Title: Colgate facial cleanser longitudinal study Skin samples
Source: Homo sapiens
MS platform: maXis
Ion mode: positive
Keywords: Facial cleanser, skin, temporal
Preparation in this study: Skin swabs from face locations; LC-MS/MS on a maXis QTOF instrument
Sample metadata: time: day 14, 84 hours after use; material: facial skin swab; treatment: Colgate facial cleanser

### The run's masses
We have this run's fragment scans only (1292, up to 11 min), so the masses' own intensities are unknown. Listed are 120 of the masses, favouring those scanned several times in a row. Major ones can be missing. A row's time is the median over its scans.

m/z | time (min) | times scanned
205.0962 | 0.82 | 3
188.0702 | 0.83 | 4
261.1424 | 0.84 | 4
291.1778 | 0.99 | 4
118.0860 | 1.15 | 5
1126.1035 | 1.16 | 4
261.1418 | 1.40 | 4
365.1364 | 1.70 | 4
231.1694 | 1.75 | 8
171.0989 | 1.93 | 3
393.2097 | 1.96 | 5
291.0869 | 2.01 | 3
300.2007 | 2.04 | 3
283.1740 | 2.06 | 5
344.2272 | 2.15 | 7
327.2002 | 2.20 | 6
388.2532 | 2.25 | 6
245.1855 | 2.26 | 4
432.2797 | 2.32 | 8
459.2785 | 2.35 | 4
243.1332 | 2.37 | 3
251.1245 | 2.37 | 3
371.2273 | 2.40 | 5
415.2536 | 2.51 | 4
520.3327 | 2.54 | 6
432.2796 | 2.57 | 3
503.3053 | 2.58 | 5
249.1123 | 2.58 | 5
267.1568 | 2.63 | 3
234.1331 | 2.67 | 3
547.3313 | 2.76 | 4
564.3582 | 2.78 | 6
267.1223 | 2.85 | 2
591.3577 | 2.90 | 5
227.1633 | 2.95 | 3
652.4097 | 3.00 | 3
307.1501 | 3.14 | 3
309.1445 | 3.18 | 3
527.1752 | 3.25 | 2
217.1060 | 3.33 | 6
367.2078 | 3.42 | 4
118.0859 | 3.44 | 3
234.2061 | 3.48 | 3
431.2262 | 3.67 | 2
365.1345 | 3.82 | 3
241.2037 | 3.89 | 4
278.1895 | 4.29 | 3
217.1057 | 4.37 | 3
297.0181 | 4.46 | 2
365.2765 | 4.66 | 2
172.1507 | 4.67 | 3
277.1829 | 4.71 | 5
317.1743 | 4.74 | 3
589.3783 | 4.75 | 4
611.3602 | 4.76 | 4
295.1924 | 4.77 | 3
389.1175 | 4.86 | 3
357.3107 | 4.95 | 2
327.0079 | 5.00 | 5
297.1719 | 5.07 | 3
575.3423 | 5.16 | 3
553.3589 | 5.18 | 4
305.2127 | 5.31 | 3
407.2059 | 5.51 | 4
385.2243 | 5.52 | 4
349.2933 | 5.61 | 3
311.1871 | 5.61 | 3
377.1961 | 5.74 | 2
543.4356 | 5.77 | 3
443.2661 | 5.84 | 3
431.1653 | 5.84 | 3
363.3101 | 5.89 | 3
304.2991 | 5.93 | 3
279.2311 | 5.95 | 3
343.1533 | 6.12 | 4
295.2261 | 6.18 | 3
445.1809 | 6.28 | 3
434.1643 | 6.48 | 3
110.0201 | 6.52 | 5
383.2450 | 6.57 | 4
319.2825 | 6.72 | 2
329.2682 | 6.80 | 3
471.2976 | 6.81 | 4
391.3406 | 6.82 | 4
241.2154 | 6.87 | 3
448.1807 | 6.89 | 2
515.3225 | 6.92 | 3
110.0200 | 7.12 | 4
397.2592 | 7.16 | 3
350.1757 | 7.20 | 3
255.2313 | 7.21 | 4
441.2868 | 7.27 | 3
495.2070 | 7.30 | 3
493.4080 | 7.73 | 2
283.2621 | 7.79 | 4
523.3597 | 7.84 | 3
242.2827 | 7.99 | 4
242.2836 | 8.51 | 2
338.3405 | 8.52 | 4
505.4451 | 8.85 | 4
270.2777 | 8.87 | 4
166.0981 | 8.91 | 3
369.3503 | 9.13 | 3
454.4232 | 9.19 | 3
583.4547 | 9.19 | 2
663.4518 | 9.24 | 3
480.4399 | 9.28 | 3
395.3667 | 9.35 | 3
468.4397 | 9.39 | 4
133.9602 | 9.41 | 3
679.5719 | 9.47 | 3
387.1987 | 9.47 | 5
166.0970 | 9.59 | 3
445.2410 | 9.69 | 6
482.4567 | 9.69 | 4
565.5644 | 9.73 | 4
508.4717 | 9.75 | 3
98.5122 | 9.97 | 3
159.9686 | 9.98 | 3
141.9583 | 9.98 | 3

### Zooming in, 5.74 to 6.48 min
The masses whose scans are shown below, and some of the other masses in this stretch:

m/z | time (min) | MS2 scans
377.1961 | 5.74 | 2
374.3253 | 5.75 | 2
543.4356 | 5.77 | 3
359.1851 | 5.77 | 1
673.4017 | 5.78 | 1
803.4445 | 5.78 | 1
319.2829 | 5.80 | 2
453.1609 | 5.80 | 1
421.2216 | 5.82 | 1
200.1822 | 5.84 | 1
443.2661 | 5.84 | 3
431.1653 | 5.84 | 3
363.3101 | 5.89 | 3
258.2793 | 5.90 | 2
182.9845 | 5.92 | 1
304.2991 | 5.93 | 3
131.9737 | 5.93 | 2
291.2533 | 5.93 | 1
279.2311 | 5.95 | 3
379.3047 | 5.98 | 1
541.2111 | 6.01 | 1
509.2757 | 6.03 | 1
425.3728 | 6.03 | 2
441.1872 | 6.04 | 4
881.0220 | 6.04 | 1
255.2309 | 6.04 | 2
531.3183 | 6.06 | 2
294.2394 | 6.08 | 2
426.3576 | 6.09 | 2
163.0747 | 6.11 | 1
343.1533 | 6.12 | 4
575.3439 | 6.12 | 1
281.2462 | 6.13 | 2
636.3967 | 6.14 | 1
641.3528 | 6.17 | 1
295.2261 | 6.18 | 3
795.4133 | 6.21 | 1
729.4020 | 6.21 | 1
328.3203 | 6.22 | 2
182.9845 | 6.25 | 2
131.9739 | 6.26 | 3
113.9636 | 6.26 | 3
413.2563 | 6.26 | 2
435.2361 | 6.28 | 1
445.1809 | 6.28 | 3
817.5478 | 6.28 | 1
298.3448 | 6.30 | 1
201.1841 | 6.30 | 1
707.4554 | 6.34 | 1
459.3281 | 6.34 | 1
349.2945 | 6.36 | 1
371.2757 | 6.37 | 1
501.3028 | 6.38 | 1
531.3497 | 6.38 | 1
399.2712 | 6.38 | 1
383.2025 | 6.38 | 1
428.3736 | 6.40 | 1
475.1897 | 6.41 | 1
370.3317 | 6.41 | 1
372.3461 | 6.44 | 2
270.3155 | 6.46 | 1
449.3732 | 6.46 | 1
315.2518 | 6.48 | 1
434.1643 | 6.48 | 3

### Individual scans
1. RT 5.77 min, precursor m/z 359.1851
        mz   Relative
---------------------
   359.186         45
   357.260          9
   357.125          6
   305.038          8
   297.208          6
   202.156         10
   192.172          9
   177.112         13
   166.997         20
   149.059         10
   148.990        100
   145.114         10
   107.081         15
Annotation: Ion C16H32NaO5S+, likely [M+Na]+ of C16H32O5S; structure open. Confidence 0.91.
Structure candidates for C16H32O5S [M+Na]+, most likely first:
2-tetradecanoyloxyethanesulfonic acid, CCCCCCCCCCCCCC(=O)OCCS(=O)(=O)O (0.12)
not listed (0.88)
Peak formulas, by exact mass:
m/z 359.186 precursor
m/z 177.112 C8H17O4+
m/z 149.059 C9H9O2+
m/z 148.990 C4H5O4S+

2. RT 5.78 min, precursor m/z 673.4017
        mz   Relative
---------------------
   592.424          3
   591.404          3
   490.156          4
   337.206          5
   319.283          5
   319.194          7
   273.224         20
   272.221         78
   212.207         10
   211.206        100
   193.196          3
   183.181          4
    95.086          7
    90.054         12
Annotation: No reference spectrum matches. Formula: undetermined. Small ions: 95.086 C7H11+, 90.054 C3H8NO2+.

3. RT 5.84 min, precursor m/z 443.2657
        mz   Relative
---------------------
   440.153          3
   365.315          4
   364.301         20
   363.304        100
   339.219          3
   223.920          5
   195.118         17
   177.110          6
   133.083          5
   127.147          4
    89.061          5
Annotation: Tentative composition C20H43O8S+. This scan alone may not settle the call. Much of the strong signal is not assigned to this ion.

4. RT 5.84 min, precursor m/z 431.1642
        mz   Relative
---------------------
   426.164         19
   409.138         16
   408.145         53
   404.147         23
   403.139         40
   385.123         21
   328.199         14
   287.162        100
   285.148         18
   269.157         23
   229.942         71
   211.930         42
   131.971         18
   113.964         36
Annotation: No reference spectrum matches. Formula: undetermined. Mass differences fit C2H6O to 385.123.

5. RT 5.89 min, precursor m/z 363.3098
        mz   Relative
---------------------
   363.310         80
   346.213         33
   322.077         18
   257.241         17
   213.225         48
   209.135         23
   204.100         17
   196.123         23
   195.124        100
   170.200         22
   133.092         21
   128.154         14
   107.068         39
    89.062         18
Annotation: Tentative composition C20H43O5+. This scan alone may not settle the call. Much of the strong signal is not assigned to this ion.

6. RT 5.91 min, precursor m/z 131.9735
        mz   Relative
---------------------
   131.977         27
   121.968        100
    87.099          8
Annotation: Probably not a sample metabolite as such: iron adduct ion, FeC2H6NO2+. This scan alone may not settle the call. Confidence 0.95.

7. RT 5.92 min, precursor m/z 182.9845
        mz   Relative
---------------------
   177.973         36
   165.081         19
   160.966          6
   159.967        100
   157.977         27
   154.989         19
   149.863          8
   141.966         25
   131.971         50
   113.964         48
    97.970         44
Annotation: Reads as inorganic or metal-containing ion. Confidence 0.80.

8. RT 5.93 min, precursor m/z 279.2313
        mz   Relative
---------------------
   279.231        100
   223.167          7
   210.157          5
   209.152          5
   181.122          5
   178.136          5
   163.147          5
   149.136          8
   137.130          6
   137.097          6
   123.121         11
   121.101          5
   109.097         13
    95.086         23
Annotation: The ion is C18H31O2+.

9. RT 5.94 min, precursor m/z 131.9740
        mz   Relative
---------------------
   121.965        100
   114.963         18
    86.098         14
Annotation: Reads as inorganic or metal-containing ion. Confidence 0.80.

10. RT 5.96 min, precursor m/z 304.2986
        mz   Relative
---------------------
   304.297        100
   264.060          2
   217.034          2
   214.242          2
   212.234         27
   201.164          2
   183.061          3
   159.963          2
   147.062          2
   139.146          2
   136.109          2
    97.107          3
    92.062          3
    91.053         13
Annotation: The ion is C21H38N+. This scan alone may not settle the call.

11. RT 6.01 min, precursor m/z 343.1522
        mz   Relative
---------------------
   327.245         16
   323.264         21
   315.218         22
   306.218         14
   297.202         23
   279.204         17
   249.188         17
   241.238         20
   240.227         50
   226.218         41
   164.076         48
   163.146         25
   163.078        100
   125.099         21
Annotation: The ion is C20H23O5+. This scan alone may not settle the call. Much of the strong signal is not assigned to this ion.

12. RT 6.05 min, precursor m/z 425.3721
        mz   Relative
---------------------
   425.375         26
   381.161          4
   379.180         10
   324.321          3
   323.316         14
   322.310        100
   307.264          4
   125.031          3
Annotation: Tentatively CCCCCCCCC=CCCCCCCCC(=O)NCCC[N+](C)(C)CC(=O)[O-] or a related isomer (C25H48N2O3, [M+H]+). Confidence 0.66.
Peak formulas, by exact mass:
m/z 425.375 precursor
m/z 322.310 C21H40NO+

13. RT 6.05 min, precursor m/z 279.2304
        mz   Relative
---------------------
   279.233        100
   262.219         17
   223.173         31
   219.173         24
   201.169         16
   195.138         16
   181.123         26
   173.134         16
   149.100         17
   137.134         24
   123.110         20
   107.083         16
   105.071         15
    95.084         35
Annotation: Tentative composition C18H31O2+. Much of the strong signal is not assigned to this ion.

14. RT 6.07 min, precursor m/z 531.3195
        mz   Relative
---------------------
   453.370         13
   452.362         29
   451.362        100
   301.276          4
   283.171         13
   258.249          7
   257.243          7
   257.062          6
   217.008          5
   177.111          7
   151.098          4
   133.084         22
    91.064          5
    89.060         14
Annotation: Tentative composition C24H51O10S+. This scan alone may not settle the call. Confidence 0.73.
Structure candidates for C24H50O10S [M+H]+, most likely first:
CCCCCCCCCCCCOCCOCCOCCOCCOCCOCCOS(=O)(=O)O (0.24)
not listed (0.76)
Peak formulas, by exact mass:
m/z 451.362 C24H51O7+ (SO3 lost)
m/z 177.111 C8H17O4+
m/z 89.060 C4H9O2+

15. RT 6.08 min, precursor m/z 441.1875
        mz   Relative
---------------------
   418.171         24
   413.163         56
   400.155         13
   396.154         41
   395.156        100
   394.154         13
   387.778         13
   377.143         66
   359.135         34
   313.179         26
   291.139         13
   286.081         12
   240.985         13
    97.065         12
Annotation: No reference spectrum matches. Formula: undetermined. Small ions: 97.065 C6H9O+.

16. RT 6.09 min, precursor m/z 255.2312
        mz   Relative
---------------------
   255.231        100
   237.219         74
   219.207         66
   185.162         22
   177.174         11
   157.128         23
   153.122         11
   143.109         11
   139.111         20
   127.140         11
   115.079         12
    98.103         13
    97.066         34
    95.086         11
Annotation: Ion C16H31O2+, likely [M+H]+ of C16H30O2; structure open.

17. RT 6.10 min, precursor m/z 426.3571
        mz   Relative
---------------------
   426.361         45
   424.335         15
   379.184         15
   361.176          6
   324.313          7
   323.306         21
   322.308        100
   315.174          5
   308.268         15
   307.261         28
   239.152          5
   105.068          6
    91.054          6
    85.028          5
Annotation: Tentative composition C25H48NO4+. This scan alone may not settle the call. Confidence 0.76.
Peak formulas, by exact mass:
m/z 426.361 precursor
m/z 322.308 C21H40NO+
m/z 307.261 C20H35O2+
m/z 91.054 C7H7+
m/z 85.028 C4H5O2+

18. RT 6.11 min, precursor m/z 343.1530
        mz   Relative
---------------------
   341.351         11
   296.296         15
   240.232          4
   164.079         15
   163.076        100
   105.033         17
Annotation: Likely Di(propylene glycol) dibenzoate, CC(COCC(C)OC(=O)c1ccccc1)OC(=O)c1ccccc1 or a close isomer (C20H22O5, [M+H]+). This scan alone may not settle the call. Confidence 0.70.
Structure candidates for C20H22O5 [M+H]+, most likely first:
Di(propylene glycol) dibenzoate, CC(COCC(C)OC(=O)c1ccccc1)OC(=O)c1ccccc1 (0.47)
2-(2-benzoyloxypropoxy)propyl benzoate, CC(COC(=O)c1ccccc1)OCC(C)OC(=O)c1ccccc1 (0.07)
3-(3-benzoyloxypropoxy)propyl benzoate, O=C(OCCCOCCCOC(=O)c1ccccc1)c1ccccc1 (0.05)
not listed (0.41)
Peak formulas, by exact mass:
m/z 163.076 C10H11O2+
m/z 105.033 C7H5O+

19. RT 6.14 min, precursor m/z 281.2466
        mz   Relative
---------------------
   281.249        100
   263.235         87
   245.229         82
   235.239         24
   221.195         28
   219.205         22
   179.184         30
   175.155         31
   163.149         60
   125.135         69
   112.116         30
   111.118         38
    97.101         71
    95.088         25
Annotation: The ion is C18H33O2+.

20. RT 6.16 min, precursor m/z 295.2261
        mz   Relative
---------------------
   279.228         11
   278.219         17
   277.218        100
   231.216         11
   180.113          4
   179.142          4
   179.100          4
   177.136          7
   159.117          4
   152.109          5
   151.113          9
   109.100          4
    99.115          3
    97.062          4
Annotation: Ion C18H31O3+, likely [M+H]+ of C18H30O3; structure open. Confidence 0.89.
Peak formulas, by exact mass:
m/z 277.218 C18H29O2+ (H2O lost)
m/z 159.117 C12H15+
m/z 151.113 C10H15O+

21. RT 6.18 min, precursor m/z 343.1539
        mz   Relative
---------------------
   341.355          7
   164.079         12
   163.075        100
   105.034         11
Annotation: [M+H]+ of C20H22O5; best candidate, uncertain: Di(propylene glycol) dibenzoate, CC(COCC(C)OC(=O)c1ccccc1)OC(=O)c1ccccc1. Confidence 0.61.
Structure candidates for C20H22O5 [M+H]+, most likely first:
Di(propylene glycol) dibenzoate, CC(COCC(C)OC(=O)c1ccccc1)OC(=O)c1ccccc1 (0.61)
2-(2-benzoyloxypropoxy)propyl benzoate, CC(COC(=O)c1ccccc1)OCC(C)OC(=O)c1ccccc1 (0.11)
3-(3-benzoyloxypropoxy)propyl benzoate, O=C(OCCCOCCCOC(=O)c1ccccc1)c1ccccc1 (0.10)
2-(1-benzoyloxypropan-2-yloxy)propyl benzoate, CC(COC(=O)c1ccccc1)OC(C)COC(=O)c1ccccc1 (0.09)
not listed (0.09)
Peak formulas, by exact mass:
m/z 163.075 C10H11O2+
m/z 105.034 C7H5O+

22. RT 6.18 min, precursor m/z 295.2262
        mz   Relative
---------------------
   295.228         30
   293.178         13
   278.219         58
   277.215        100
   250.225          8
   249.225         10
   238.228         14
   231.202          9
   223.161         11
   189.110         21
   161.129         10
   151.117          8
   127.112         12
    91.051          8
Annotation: The ion is C18H31O3+. Confidence 0.98.
Peak formulas, by exact mass:
m/z 295.228 precursor
m/z 277.215 C18H29O2+ (H2O lost)
m/z 127.112 C8H15O+

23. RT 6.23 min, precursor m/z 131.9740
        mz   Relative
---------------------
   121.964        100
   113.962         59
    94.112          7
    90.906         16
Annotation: Reads as inorganic or metal-containing ion. Confidence 0.80.

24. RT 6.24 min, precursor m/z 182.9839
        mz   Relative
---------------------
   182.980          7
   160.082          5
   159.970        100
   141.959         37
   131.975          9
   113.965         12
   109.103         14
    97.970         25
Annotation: Reads as inorganic or metal-containing ion. Confidence 0.80.

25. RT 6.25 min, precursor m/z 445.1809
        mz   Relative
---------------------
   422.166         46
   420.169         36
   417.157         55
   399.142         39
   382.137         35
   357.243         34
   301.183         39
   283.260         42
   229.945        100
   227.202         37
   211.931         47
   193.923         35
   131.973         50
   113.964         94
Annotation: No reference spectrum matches. Formula: undetermined. Mass differences fit C2H6O to 399.142.

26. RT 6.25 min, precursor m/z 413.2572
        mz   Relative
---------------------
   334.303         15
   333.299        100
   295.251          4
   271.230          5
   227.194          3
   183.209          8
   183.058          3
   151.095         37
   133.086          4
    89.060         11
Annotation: Ion C19H41O7S+, likely [M+H]+ of C19H40O7S; structure open. This scan alone may not settle the call. Confidence 0.70.
Structure candidates for C19H40O7S [M+H]+, most likely first:
2-[2-(2-tridecoxyethoxy)ethoxy]ethyl hydrogen sulfate, CCCCCCCCCCCCCOCCOCCOCCOS(=O)(=O)O (0.27)
not listed (0.73)
Peak formulas, by exact mass:
m/z 333.299 C19H41O4+ (SO3 lost)
m/z 151.095 C6H15O4+
m/z 133.086 C6H13O3+
m/z 89.060 C4H9O2+

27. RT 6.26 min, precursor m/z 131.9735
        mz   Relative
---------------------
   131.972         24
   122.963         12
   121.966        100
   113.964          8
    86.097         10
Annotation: Reads as inorganic or metal-containing ion. Confidence 0.80.

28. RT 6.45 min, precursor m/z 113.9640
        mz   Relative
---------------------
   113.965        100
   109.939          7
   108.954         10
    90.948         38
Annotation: Reads as inorganic or metal-containing ion. Confidence 0.80.

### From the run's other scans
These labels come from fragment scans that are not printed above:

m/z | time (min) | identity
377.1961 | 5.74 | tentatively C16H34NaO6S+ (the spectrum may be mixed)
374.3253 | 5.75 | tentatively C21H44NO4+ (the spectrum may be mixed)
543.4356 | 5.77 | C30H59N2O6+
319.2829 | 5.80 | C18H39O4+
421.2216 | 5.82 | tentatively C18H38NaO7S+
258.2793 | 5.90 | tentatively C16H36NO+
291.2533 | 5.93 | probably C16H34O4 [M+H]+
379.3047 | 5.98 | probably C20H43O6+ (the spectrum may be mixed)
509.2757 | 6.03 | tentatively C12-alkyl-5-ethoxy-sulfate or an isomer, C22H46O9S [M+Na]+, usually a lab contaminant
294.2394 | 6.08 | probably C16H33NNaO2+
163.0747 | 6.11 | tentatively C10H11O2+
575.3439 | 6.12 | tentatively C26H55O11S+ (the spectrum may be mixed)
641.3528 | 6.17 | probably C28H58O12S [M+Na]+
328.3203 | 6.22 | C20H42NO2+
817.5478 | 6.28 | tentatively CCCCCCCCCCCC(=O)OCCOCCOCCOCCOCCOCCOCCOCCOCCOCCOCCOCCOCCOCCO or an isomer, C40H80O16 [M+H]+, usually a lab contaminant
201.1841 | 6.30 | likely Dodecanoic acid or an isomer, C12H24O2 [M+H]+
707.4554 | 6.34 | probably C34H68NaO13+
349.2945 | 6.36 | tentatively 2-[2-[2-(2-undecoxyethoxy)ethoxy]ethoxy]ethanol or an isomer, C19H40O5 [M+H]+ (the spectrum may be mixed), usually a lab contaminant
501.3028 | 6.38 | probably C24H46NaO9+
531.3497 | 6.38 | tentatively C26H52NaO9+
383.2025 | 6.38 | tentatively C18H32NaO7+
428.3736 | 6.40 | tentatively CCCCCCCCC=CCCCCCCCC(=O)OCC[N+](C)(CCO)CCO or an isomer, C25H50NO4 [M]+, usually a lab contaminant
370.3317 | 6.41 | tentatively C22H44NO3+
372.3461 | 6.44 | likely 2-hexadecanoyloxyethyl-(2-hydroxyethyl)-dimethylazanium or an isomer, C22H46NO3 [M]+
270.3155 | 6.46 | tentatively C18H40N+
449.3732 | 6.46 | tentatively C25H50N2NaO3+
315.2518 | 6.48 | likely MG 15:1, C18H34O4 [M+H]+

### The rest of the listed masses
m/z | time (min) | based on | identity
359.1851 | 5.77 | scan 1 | probably C16H32O5S [M+Na]+
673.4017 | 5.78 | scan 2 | not assigned
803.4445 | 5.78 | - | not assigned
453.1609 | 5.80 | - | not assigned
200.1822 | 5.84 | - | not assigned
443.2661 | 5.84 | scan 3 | tentatively C20H43O8S+ (the spectrum may be mixed)
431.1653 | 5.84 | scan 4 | not assigned
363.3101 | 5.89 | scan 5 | tentatively C20H43O5+ (the spectrum may be mixed)
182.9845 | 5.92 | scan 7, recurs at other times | probably an inorganic or metal-containing ion (perhaps background, or a peak's tail)
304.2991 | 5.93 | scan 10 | probably C21H38N+
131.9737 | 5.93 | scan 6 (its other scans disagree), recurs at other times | probably an iron adduct ion (perhaps background, or a peak's tail)
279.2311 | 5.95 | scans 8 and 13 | probably C18H31O2+
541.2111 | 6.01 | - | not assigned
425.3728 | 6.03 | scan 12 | tentatively CCCCCCCCC=CCCCCCCCC(=O)NCCC[N+](C)(C)CC(=O)[O-] or an isomer, C25H48N2O3 [M+H]+, usually a lab contaminant
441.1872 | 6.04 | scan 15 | not assigned
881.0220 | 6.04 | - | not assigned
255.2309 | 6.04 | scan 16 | probably C16H30O2 [M+H]+
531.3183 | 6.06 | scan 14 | tentatively C24H51O10S+
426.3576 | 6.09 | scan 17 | tentatively C25H48NO4+
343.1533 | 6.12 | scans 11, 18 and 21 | likely Di(propylene glycol) dibenzoate or an isomer, C20H22O5 [M+H]+, usually a lab contaminant
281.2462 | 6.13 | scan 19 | probably C18H33O2+
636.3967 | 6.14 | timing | probably [M+NH4]+ of the molecule that gives 641.3528 (C28H58O12S)
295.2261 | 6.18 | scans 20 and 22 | probably C18H30O3 [M+H]+
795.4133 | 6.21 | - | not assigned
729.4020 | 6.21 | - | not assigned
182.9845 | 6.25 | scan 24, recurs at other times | probably an inorganic or metal-containing ion (perhaps background, or a peak's tail)
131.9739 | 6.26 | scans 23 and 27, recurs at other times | probably an inorganic or metal-containing ion (perhaps background, or a peak's tail)
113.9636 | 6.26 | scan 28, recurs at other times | probably an inorganic or metal-containing ion (perhaps background, or a peak's tail)
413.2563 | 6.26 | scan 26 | probably C19H40O7S [M+H]+
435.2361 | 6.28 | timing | probably [M+Na]+ of the molecule that gives 413.2563 (C19H40O7S)
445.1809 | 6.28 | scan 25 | not assigned
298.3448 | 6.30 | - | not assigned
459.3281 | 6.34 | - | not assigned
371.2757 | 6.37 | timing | probably [M+Na]+ of the molecule that gives 349.2945 (C19H40O5), usually a lab contaminant
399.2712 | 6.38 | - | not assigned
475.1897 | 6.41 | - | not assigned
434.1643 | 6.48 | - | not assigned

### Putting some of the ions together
- At 6.17 min, 2 masses probably come from one molecule, C28H58O12S: 641.3528 [M+Na]+ and 636.3967 [M+NH4]+.
- At 6.26 min, 2 masses probably come from one molecule, C19H40O7S: 413.2563 [M+H]+ and 435.2361 [M+Na]+.
- At 6.36 min, 2 masses probably come from one molecule, tentatively 2-[2-[2-(2-undecoxyethoxy)ethoxy]ethoxy]ethanol or an isomer (C19H40O5), usually a lab contaminant: 349.2945 [M+H]+ and 371.2757 [M+Na]+.